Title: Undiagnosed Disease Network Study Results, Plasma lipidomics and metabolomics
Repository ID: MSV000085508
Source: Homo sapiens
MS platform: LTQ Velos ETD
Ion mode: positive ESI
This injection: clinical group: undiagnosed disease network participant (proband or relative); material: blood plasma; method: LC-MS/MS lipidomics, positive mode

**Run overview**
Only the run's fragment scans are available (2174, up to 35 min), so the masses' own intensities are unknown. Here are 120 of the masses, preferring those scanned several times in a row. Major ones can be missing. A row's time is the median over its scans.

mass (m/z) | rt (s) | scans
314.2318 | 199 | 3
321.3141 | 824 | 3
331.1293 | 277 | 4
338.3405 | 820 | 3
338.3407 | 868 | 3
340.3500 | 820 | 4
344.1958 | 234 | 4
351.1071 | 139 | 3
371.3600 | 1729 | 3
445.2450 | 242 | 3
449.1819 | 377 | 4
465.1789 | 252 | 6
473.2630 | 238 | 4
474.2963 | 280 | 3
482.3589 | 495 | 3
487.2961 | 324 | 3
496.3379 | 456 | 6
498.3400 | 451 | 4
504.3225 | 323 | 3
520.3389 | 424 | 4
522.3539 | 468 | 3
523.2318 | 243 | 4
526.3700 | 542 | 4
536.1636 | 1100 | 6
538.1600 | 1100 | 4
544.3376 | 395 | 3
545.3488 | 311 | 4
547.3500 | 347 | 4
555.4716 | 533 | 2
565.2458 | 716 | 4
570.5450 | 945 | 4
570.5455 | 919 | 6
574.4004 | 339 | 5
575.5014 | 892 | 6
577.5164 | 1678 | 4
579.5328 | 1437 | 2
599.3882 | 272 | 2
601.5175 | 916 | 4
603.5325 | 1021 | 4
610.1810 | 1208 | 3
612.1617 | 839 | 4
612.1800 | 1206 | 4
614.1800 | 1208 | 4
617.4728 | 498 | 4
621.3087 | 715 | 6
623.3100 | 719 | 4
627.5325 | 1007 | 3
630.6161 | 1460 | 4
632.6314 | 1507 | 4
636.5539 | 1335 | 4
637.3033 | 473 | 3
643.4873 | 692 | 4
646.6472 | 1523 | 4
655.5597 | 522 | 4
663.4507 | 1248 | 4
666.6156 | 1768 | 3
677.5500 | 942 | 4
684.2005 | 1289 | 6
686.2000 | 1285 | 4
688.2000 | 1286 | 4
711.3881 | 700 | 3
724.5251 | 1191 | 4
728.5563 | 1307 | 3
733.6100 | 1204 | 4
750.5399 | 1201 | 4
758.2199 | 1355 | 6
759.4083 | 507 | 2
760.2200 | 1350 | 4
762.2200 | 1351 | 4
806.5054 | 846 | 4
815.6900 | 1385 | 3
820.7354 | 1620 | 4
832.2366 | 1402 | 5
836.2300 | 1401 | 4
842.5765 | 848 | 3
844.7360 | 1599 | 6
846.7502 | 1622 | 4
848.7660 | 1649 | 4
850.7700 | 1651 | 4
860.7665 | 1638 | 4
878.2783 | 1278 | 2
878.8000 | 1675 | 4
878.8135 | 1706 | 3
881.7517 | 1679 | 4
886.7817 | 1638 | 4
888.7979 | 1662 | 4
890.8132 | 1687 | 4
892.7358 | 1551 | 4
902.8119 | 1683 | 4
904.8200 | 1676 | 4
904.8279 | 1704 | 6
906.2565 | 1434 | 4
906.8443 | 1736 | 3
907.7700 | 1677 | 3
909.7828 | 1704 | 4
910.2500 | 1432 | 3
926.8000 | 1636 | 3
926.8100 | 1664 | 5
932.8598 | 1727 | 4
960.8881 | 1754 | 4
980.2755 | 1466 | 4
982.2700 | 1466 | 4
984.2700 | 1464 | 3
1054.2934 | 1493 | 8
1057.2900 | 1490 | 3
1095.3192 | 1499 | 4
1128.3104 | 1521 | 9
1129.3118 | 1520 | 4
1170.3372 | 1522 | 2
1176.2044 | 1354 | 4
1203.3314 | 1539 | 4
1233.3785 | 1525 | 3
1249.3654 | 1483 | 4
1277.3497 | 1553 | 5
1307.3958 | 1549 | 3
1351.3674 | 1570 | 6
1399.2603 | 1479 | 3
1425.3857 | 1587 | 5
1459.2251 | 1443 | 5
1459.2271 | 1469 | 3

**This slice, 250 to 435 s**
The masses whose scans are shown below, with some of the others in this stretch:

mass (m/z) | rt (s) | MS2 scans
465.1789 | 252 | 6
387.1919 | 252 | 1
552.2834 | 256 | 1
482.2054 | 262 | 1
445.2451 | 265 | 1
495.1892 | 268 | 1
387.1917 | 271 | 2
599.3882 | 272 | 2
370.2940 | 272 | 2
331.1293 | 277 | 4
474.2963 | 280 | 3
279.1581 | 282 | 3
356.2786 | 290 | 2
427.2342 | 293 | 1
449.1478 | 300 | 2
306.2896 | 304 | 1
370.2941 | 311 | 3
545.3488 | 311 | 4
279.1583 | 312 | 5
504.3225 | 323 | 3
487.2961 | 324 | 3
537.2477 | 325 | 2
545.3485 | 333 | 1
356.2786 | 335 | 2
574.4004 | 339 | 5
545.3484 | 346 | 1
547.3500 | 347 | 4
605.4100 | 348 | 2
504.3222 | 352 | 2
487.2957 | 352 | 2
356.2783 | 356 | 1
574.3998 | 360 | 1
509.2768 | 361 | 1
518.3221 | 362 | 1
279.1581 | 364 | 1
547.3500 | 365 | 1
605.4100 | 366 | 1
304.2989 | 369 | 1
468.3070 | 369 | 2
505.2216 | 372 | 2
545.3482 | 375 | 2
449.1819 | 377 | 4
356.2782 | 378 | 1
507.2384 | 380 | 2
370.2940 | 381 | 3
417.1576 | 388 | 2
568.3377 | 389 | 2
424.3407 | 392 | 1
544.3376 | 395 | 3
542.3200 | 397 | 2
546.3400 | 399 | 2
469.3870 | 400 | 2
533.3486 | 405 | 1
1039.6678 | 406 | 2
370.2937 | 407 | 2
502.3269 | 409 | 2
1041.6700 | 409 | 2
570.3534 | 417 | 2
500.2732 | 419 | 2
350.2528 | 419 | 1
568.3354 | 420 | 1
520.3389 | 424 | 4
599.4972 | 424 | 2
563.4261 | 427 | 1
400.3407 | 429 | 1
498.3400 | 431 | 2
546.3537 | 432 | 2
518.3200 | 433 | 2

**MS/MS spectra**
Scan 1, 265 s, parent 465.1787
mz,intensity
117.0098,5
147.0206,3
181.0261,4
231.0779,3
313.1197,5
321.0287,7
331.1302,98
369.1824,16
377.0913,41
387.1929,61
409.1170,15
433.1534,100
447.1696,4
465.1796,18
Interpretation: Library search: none. Ranked ion formulas (unconfirmed): C20H35O8P2+ 0.51. The first would be C20H34O8P2 as [M+H]+. If C20H35O8P2+: peaks explained: 447.1696 C20H33O7P2+, 433.1534 C19H31O7P2+, 409.1170 C16H27O8P2+, 377.0913 C15H23O7P2+, 369.1824 C19H30O5P+, 321.0287 C11H15O7P2+, 313.1197 C15H22O5P+. Neutral losses: CH4O to 433.1534, C4H8 to 409.1170.

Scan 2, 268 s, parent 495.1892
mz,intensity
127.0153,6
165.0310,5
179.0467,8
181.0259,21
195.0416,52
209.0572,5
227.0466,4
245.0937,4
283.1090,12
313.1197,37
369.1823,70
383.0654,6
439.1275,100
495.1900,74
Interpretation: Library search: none. Ranked ion formulas (unconfirmed): C21H37O9P2+ 0.61. The first would be C21H36O9P2 as [M+H]+. If C21H37O9P2+: peaks explained: 439.1275 C17H29O9P2+, 383.0654 C13H21O9P2+, 369.1823 C19H30O5P+, 313.1197 C15H22O5P+, 283.1090 C14H20O4P+, 245.0937 C11H18O4P+, 209.0572 C7H14O5P+, 195.0416 C6H12O5P+, 181.0259 C5H10O5P+, 179.0467 C6H12O4P+, 165.0310 C5H10O4P+, 127.0153 C2H8O4P+. Neutral losses: C4H8 to 439.1275.

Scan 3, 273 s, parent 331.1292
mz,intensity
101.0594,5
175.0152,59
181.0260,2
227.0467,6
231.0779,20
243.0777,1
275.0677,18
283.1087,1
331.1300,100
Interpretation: Tentative composition C15H24O6P+.
Peaks:
101.0594 C5H9O2+
175.0152 C6H8O4P+
227.0467 C10H12O4P+
231.0779 C10H16O4P+
275.0677 C11H16O6P+ (C4H8 lost)
331.1300 C15H24O6P+ precursor
Candidates for C15H23O6P [M+H]+, with the chance of each:
0.15 CCCCOP(=O)(OCC1(CO)COC1)Oc1ccccc1 (in silico)
0.85 not listed

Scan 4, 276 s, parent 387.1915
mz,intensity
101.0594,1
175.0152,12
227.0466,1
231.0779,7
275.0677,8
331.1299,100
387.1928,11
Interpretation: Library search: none. Ranked ion formulas (unconfirmed): C19H32O6P+ 0.55; C24H28NaO3+ 0.09. The first would be C19H31O6P as [M+H]+. If C19H32O6P+: assigned ions: 331.1299 C15H24O6P+, 275.0677 C11H16O6P+, 231.0779 C10H16O4P+, 175.0152 C6H8O4P+. Neutral losses: C4H8 to 331.1299.

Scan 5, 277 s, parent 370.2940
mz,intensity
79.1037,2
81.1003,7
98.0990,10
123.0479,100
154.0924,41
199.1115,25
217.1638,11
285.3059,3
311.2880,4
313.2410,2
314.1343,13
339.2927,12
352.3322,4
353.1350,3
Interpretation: Tentative composition C21H40NO4+. Much of the strong signal is not assigned to this ion.

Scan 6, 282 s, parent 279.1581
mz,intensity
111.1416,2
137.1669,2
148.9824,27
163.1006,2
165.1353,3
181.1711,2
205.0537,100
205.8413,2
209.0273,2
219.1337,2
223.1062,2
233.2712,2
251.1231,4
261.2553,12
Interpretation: Ion formula C16H23O4+; adduct and structure open. A better scan would help confirm this. Much of the strong signal is not assigned to this ion.

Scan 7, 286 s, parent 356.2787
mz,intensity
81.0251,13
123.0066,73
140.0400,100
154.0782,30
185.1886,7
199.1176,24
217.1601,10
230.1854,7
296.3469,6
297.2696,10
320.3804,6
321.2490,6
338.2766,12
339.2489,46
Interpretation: Tentative composition C20H38NO4+. A better scan would help confirm this.

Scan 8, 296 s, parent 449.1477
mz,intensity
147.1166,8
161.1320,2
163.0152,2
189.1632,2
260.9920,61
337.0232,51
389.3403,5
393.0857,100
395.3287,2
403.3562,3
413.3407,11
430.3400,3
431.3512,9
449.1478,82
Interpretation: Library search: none. Ranked ion formulas (unconfirmed): C20H25N4O6S+ 0.18; C19H31O8P2+ 0.14. Neutral losses: C4H8 to 393.0857. Low-mass fragments fit 147.1166 C11H15+.

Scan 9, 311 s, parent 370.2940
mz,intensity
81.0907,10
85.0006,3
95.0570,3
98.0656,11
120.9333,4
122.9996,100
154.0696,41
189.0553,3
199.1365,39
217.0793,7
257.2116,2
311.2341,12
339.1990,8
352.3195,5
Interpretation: Ion formula C21H40NO4+; adduct and structure open. A better scan would help confirm this. Much of the strong signal is not assigned to this ion.

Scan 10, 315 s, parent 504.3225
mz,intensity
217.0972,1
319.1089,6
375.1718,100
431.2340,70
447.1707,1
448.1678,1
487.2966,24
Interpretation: Tentative composition C29H47NO4P+.
Peaks:
319.1089 C17H20O4P+
375.1718 C21H28O4P+
431.2340 C25H36O4P+ (C4H11N lost)
487.2966 C29H44O4P+ (NH3 lost)
Candidates for C29H43O4P [M+NH4]+, with the chance of each:
0.47 CC(C)(C)c1cc2c(c(C(C)(C)C)c1)OP(=O)(O)Oc1c(cc(C(C)(C)C)cc1C(C)(C)C)C2
0.53 not listed

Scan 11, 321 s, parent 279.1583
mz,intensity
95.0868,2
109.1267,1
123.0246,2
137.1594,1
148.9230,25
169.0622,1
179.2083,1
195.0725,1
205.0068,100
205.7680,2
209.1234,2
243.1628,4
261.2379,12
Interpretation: Ion formula C16H23O4+; adduct and structure open. A better scan would help confirm this. Much of the strong signal is not assigned to this ion.

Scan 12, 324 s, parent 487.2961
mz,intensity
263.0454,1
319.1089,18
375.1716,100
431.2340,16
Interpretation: Tentatively CC(C)(C)c1cc2c(c(C(C)(C)C)c1)OP(=O)(O)Oc1c(cc(C(C)(C)C)cc1C(C)(C)C)C2 (C29H43O4P, [M+H]+). Class: Organic phosphoric acids and derivatives.
Peaks:
319.1089 C17H20O4P+
375.1716 C21H28O4P+
431.2340 C25H36O4P+ (C4H8 lost)
Candidates for C29H43O4P [M+H]+, with the chance of each:
0.54 CC(C)(C)c1cc2c(c(C(C)(C)C)c1)OP(=O)(O)Oc1c(cc(C(C)(C)C)cc1C(C)(C)C)C2
0.04 CC(C)(C)c1ccc2c(C(C)(C)C)c1Cc1c(C(C)(C)C)ccc(c1C(C)(C)C)OP(=O)(O)O2
0.04 COP1(=O)Oc2c(cc(C(C)(C)C)cc2C(C)(C)C)-c2cc(C(C)(C)C)cc(C(C)(C)C)c2O1
0.04 CC(C)(C)c1cc2c(c(C(C)(C)C)c1)Cc1c(cc(C(C)(C)C)cc1C(C)(C)C)OP(=O)(O)O2
0.34 not listed

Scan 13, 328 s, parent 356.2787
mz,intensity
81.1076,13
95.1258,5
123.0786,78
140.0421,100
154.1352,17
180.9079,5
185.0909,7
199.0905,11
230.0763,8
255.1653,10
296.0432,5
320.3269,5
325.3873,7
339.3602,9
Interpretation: Tentative composition C20H38NO4+. A better scan would help confirm this. Much of the strong signal is not assigned to this ion.

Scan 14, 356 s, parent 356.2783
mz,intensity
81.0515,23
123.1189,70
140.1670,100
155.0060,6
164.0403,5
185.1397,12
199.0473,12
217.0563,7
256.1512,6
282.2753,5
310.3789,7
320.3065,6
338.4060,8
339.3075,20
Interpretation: Tentative composition C20H38NO4+. Much of the strong signal is not assigned to this ion.

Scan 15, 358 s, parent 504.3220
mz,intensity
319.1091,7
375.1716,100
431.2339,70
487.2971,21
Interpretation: Tentative composition C29H47NO4P+.
Peaks:
319.1091 C17H20O4P+
375.1716 C21H28O4P+
431.2339 C25H36O4P+ (C4H11N lost)
487.2971 C29H44O4P+ (NH3 lost)
Candidates for C29H43O4P [M+NH4]+, with the chance of each:
0.47 CC(C)(C)c1cc2c(c(C(C)(C)C)c1)OP(=O)(O)Oc1c(cc(C(C)(C)C)cc1C(C)(C)C)C2
0.53 not listed

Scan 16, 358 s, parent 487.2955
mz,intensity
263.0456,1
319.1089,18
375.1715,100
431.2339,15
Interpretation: Tentatively CC(C)(C)c1cc2c(c(C(C)(C)C)c1)OP(=O)(O)Oc1c(cc(C(C)(C)C)cc1C(C)(C)C)C2 (C29H43O4P, [M+H]+). Class: Organic phosphoric acids and derivatives.
Peaks:
319.1089 C17H20O4P+
375.1715 C21H28O4P+
431.2339 C25H36O4P+ (C4H8 lost)
Candidates for C29H43O4P [M+H]+, with the chance of each:
0.54 CC(C)(C)c1cc2c(c(C(C)(C)C)c1)OP(=O)(O)Oc1c(cc(C(C)(C)C)cc1C(C)(C)C)C2
0.04 CC(C)(C)c1ccc2c(C(C)(C)C)c1Cc1c(C(C)(C)C)ccc(c1C(C)(C)C)OP(=O)(O)O2
0.04 COP1(=O)Oc2c(cc(C(C)(C)C)cc2C(C)(C)C)-c2cc(C(C)(C)C)cc(C(C)(C)C)c2O1
0.04 CC(C)(C)c1cc2c(c(C(C)(C)C)c1)Cc1c(cc(C(C)(C)C)cc1C(C)(C)C)OP(=O)(O)O2
0.34 not listed

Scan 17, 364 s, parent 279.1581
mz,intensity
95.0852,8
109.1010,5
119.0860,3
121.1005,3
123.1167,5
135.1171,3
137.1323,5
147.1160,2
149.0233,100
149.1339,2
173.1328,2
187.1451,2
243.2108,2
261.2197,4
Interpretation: Tentative: Dibutyl phthalate (C16H22O4, [M+H]+), CCCCOC(=O)c1ccccc1C(=O)OCCCC, or a close isomer.
Peaks:
95.0852 C7H11+
109.1010 C8H13+
119.0860 C9H11+
121.1005 C9H13+
123.1167 C9H15+
135.1171 C10H15+
137.1323 C10H17+
147.1160 C11H15+
149.0233 C8H5O3+

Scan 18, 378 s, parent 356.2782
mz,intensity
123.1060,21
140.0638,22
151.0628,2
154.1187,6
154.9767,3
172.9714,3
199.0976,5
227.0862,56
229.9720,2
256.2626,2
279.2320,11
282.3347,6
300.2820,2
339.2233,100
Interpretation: Ion formula C20H38NO4+; adduct and structure open. A better scan would help confirm this. Much of the strong signal is not assigned to this ion.

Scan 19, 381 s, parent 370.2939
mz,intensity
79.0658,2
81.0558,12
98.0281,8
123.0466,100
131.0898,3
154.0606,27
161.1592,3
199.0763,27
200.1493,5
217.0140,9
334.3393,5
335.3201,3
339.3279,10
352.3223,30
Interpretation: Tentative composition C21H40NO4+. Much of the strong signal is not assigned to this ion.

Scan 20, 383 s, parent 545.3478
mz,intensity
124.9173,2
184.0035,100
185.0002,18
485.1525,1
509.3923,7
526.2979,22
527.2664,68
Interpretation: Tentative composition C31H50N2O4P+. Another ion of the same compound would help confirm this.

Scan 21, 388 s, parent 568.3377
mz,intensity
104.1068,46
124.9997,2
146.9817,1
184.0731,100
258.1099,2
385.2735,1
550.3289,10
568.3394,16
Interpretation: [M+H]+ of LPC 22:6, C30H50NO7P (rule-based lipid annotation).
Peaks:
104.1068 C5H14NO+
184.0731 C5H15NO4P+
550.3289 C30H49NO6P+ (H2O lost)
568.3394 C30H51NO7P+ precursor

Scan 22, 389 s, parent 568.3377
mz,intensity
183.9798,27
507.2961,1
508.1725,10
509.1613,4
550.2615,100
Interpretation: Ion formula C30H51NO7P+; adduct and structure open. A better scan would help confirm this. Much of the strong signal is not assigned to this ion.

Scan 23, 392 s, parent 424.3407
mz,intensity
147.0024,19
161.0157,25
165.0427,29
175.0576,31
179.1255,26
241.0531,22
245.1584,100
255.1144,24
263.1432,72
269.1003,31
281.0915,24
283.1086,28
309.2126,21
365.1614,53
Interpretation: Tentative composition C25H46NO4+. A better scan would help confirm this. Much of the strong signal is not assigned to this ion.

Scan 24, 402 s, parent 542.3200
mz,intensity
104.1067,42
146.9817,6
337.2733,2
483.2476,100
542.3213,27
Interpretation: C26H50NNaO7P+; most likely C26H50NO7P as [M+Na]+. No structure assigned. Class: Glycerophospholipids.
Peaks:
104.1067 C5H14NO+
146.9817 C2H5NaO4P+
483.2476 C23H41NaO7P+ (C3H9N lost)
542.3213 C26H50NNaO7P+ precursor

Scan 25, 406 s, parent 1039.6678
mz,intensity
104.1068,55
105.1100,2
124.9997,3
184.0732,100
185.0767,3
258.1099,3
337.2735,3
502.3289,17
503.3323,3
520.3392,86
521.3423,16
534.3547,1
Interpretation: Tentative composition C52H101N2O14P2+. Class: Glycerophospholipids.
Peaks:
104.1068 C5H14NO+
184.0732 C5H15NO4P+

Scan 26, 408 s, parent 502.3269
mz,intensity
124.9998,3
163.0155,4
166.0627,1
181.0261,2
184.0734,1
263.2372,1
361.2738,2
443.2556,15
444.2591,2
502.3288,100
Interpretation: Tentative composition C26H49NO6P+.
Peaks:
124.9998 C2H6O4P+
163.0155 C5H8O4P+
166.0627 C5H13NO3P+
181.0261 C5H10O5P+
184.0734 C5H15NO4P+
361.2738 C23H37O3+
443.2556 C23H40O6P+ (C3H9N lost)
502.3288 C26H49NO6P+ precursor

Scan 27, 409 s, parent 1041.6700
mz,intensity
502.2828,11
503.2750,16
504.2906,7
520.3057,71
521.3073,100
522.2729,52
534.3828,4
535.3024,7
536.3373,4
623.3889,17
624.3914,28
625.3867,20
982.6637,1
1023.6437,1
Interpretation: Tentative composition C52H101N2O14P2+. What was isolated is the M+2 isotope of that ion.

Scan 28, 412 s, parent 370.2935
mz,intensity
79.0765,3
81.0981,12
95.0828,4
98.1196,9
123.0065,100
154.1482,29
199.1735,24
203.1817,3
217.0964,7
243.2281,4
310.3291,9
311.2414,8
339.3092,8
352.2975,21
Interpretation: Ion formula C21H40NO4+; adduct and structure open. A better scan would help confirm this.

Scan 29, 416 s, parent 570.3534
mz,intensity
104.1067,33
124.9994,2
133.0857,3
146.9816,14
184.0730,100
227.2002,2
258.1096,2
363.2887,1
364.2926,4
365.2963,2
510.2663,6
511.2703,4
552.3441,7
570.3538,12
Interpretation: Lipid LPC 22:5 (C30H52NO7P, [M+H]+); chains and positions are not fixed.
Peaks:
104.1067 C5H14NO+
184.0730 C5H15NO4P+
552.3441 C30H51NO6P+ (H2O lost)
570.3538 C30H53NO7P+ precursor

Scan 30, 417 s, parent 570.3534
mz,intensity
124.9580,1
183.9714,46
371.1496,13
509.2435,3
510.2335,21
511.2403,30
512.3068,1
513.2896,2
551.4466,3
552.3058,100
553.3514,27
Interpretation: Ion formula C30H53NO7P+; adduct and structure open. A better scan would help confirm this. Much of the strong signal is not assigned to this ion.

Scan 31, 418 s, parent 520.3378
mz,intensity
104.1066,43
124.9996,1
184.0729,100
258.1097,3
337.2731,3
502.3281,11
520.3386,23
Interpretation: Fragments are those of a lysophosphatidylcholine. Mass fits LPC 18:2, C26H50NO7P, as [M+H]+.
Peaks:
104.1066 C5H14NO+
184.0729 C5H15NO4P+
502.3281 C26H49NO6P+ (H2O lost)
520.3386 C26H51NO7P+ precursor

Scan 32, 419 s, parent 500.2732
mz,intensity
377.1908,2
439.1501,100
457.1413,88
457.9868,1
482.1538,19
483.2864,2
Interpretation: Ion formula C23H44NNaO7P+; adduct and structure open. A better scan would help confirm this. Much of the strong signal is not assigned to this ion.

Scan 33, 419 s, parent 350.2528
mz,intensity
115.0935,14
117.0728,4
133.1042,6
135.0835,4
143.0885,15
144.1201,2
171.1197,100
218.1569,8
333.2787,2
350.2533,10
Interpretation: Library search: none. Ranked ion formulas (unconfirmed): C18H40NOS2+ 0.10.

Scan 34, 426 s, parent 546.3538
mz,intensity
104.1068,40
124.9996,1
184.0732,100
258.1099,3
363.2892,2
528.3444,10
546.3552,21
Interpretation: lysophosphatidylcholine; LPC 20:3; C28H52NO7P; [M+H]+.
Peaks:
104.1068 C5H14NO+
184.0732 C5H15NO4P+
528.3444 C28H51NO6P+ (H2O lost)
546.3552 C28H53NO7P+ precursor

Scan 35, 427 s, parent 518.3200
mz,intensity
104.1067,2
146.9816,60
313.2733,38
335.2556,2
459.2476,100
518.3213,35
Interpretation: A weak lead: LPC 16:0, C24H50NO7P, [M+Na]+.
Peaks:
146.9816 C2H5NaO4P+
313.2733 C19H37O3+
459.2476 C21H41NaO7P+ (C3H9N lost)
518.3213 C24H50NNaO7P+ precursor

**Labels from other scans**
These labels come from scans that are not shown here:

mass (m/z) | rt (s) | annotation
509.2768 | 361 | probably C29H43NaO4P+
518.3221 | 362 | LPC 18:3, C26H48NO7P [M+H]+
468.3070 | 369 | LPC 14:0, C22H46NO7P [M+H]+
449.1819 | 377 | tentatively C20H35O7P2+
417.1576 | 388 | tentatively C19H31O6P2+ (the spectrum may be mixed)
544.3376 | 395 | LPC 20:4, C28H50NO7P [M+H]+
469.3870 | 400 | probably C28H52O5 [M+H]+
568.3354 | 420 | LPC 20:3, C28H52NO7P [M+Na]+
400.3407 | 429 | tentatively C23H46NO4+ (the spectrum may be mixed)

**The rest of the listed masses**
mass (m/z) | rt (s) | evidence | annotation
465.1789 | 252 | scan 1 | not assigned
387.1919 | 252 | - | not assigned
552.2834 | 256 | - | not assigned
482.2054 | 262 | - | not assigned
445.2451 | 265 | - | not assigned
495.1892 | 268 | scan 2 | not assigned
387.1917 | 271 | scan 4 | not assigned
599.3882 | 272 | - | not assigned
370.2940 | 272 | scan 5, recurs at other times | tentatively C21H40NO4+ (the spectrum may be mixed) (perhaps background, or a peak's tail)
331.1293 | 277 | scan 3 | tentatively C15H24O6P+
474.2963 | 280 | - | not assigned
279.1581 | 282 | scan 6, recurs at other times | probably C16H23O4+ (the spectrum may be mixed) (perhaps background, or a peak's tail)
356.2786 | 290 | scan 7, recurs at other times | tentatively C20H38NO4+ (perhaps background, or a peak's tail)
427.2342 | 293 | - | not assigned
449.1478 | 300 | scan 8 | not assigned
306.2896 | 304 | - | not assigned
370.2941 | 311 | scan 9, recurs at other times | probably C21H40NO4+ (the spectrum may be mixed) (perhaps background, or a peak's tail)
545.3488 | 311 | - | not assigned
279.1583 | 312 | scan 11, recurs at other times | probably C16H23O4+ (the spectrum may be mixed) (perhaps background, or a peak's tail)
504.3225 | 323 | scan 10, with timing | probably [M+NH4]+ of the molecule that gives 487.2961 (C29H43O4P), usually a lab contaminant
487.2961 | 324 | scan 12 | tentatively CC(C)(C)c1cc2c(c(C(C)(C)C)c1)OP(=O)(O)Oc1c(cc(C(C)(C)C)cc1C(C)(C)C)C2, C29H43O4P [M+H]+, usually a lab contaminant
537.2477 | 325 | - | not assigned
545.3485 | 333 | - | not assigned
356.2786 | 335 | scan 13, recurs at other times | tentatively C20H38NO4+ (the spectrum may be mixed) (perhaps background, or a peak's tail)
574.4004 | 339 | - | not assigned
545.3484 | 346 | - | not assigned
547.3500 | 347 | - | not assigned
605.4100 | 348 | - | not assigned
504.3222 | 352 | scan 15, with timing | probably [M+NH4]+ of the molecule that gives 487.2957 (C29H43O4P), usually a lab contaminant
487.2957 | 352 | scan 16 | tentatively CC(C)(C)c1cc2c(c(C(C)(C)C)c1)OP(=O)(O)Oc1c(cc(C(C)(C)C)cc1C(C)(C)C)C2, C29H43O4P [M+H]+, usually a lab contaminant
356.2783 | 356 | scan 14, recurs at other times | tentatively C20H38NO4+ (the spectrum may be mixed) (perhaps background, or a peak's tail)
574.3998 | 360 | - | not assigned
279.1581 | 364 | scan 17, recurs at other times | tentatively Dibutyl phthalate or an isomer, C16H22O4 [M+H]+, usually a lab contaminant (perhaps background, or a peak's tail)
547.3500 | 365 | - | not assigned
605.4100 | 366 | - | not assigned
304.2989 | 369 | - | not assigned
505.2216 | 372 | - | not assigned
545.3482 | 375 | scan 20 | tentatively C31H50N2O4P+
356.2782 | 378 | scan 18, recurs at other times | probably C20H38NO4+ (the spectrum may be mixed) (perhaps background, or a peak's tail)
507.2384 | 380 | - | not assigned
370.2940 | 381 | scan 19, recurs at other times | tentatively C21H40NO4+ (the spectrum may be mixed) (perhaps background, or a peak's tail)
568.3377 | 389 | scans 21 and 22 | LPC 22:6, C30H50NO7P [M+H]+
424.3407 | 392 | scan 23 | tentatively C25H46NO4+ (the spectrum may be mixed)
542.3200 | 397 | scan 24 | probably C26H50NO7P [M+Na]+
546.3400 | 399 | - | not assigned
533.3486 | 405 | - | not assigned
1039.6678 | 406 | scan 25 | tentatively C52H101N2O14P2+
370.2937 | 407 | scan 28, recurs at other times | probably C21H40NO4+ (perhaps background, or a peak's tail)
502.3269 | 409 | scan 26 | tentatively C26H49NO6P+
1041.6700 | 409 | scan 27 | perhaps an isotope peak of C52H101N2O14P2+
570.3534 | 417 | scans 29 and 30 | LPC 22:5, C30H52NO7P [M+H]+
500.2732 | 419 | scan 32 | probably C23H44NNaO7P+ (the spectrum may be mixed)
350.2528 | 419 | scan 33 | not assigned
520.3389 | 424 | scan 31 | LPC 18:2, C26H50NO7P [M+H]+
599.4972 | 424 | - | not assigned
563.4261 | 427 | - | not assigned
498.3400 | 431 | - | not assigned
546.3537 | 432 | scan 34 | LPC 20:3, C28H52NO7P [M+H]+
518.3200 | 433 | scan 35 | tentatively LPC 16:0, C24H50NO7P [M+Na]+

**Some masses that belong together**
- At 324 s, 2 masses probably come from one molecule, tentatively CC(C)(C)c1cc2c(c(C(C)(C)C)c1)OP(=O)(O)Oc1c(cc(C(C)(C)C)cc1C(C)(C)C)C2 (C29H43O4P), usually a lab contaminant: 487.2961 [M+H]+ and 504.3225 [M+NH4]+.
- At 352 s, 2 masses probably come from one molecule, tentatively CC(C)(C)c1cc2c(c(C(C)(C)C)c1)OP(=O)(O)Oc1c(cc(C(C)(C)C)cc1C(C)(C)C)C2 (C29H43O4P), usually a lab contaminant: 487.2957 [M+H]+ and 504.3222 [M+NH4]+.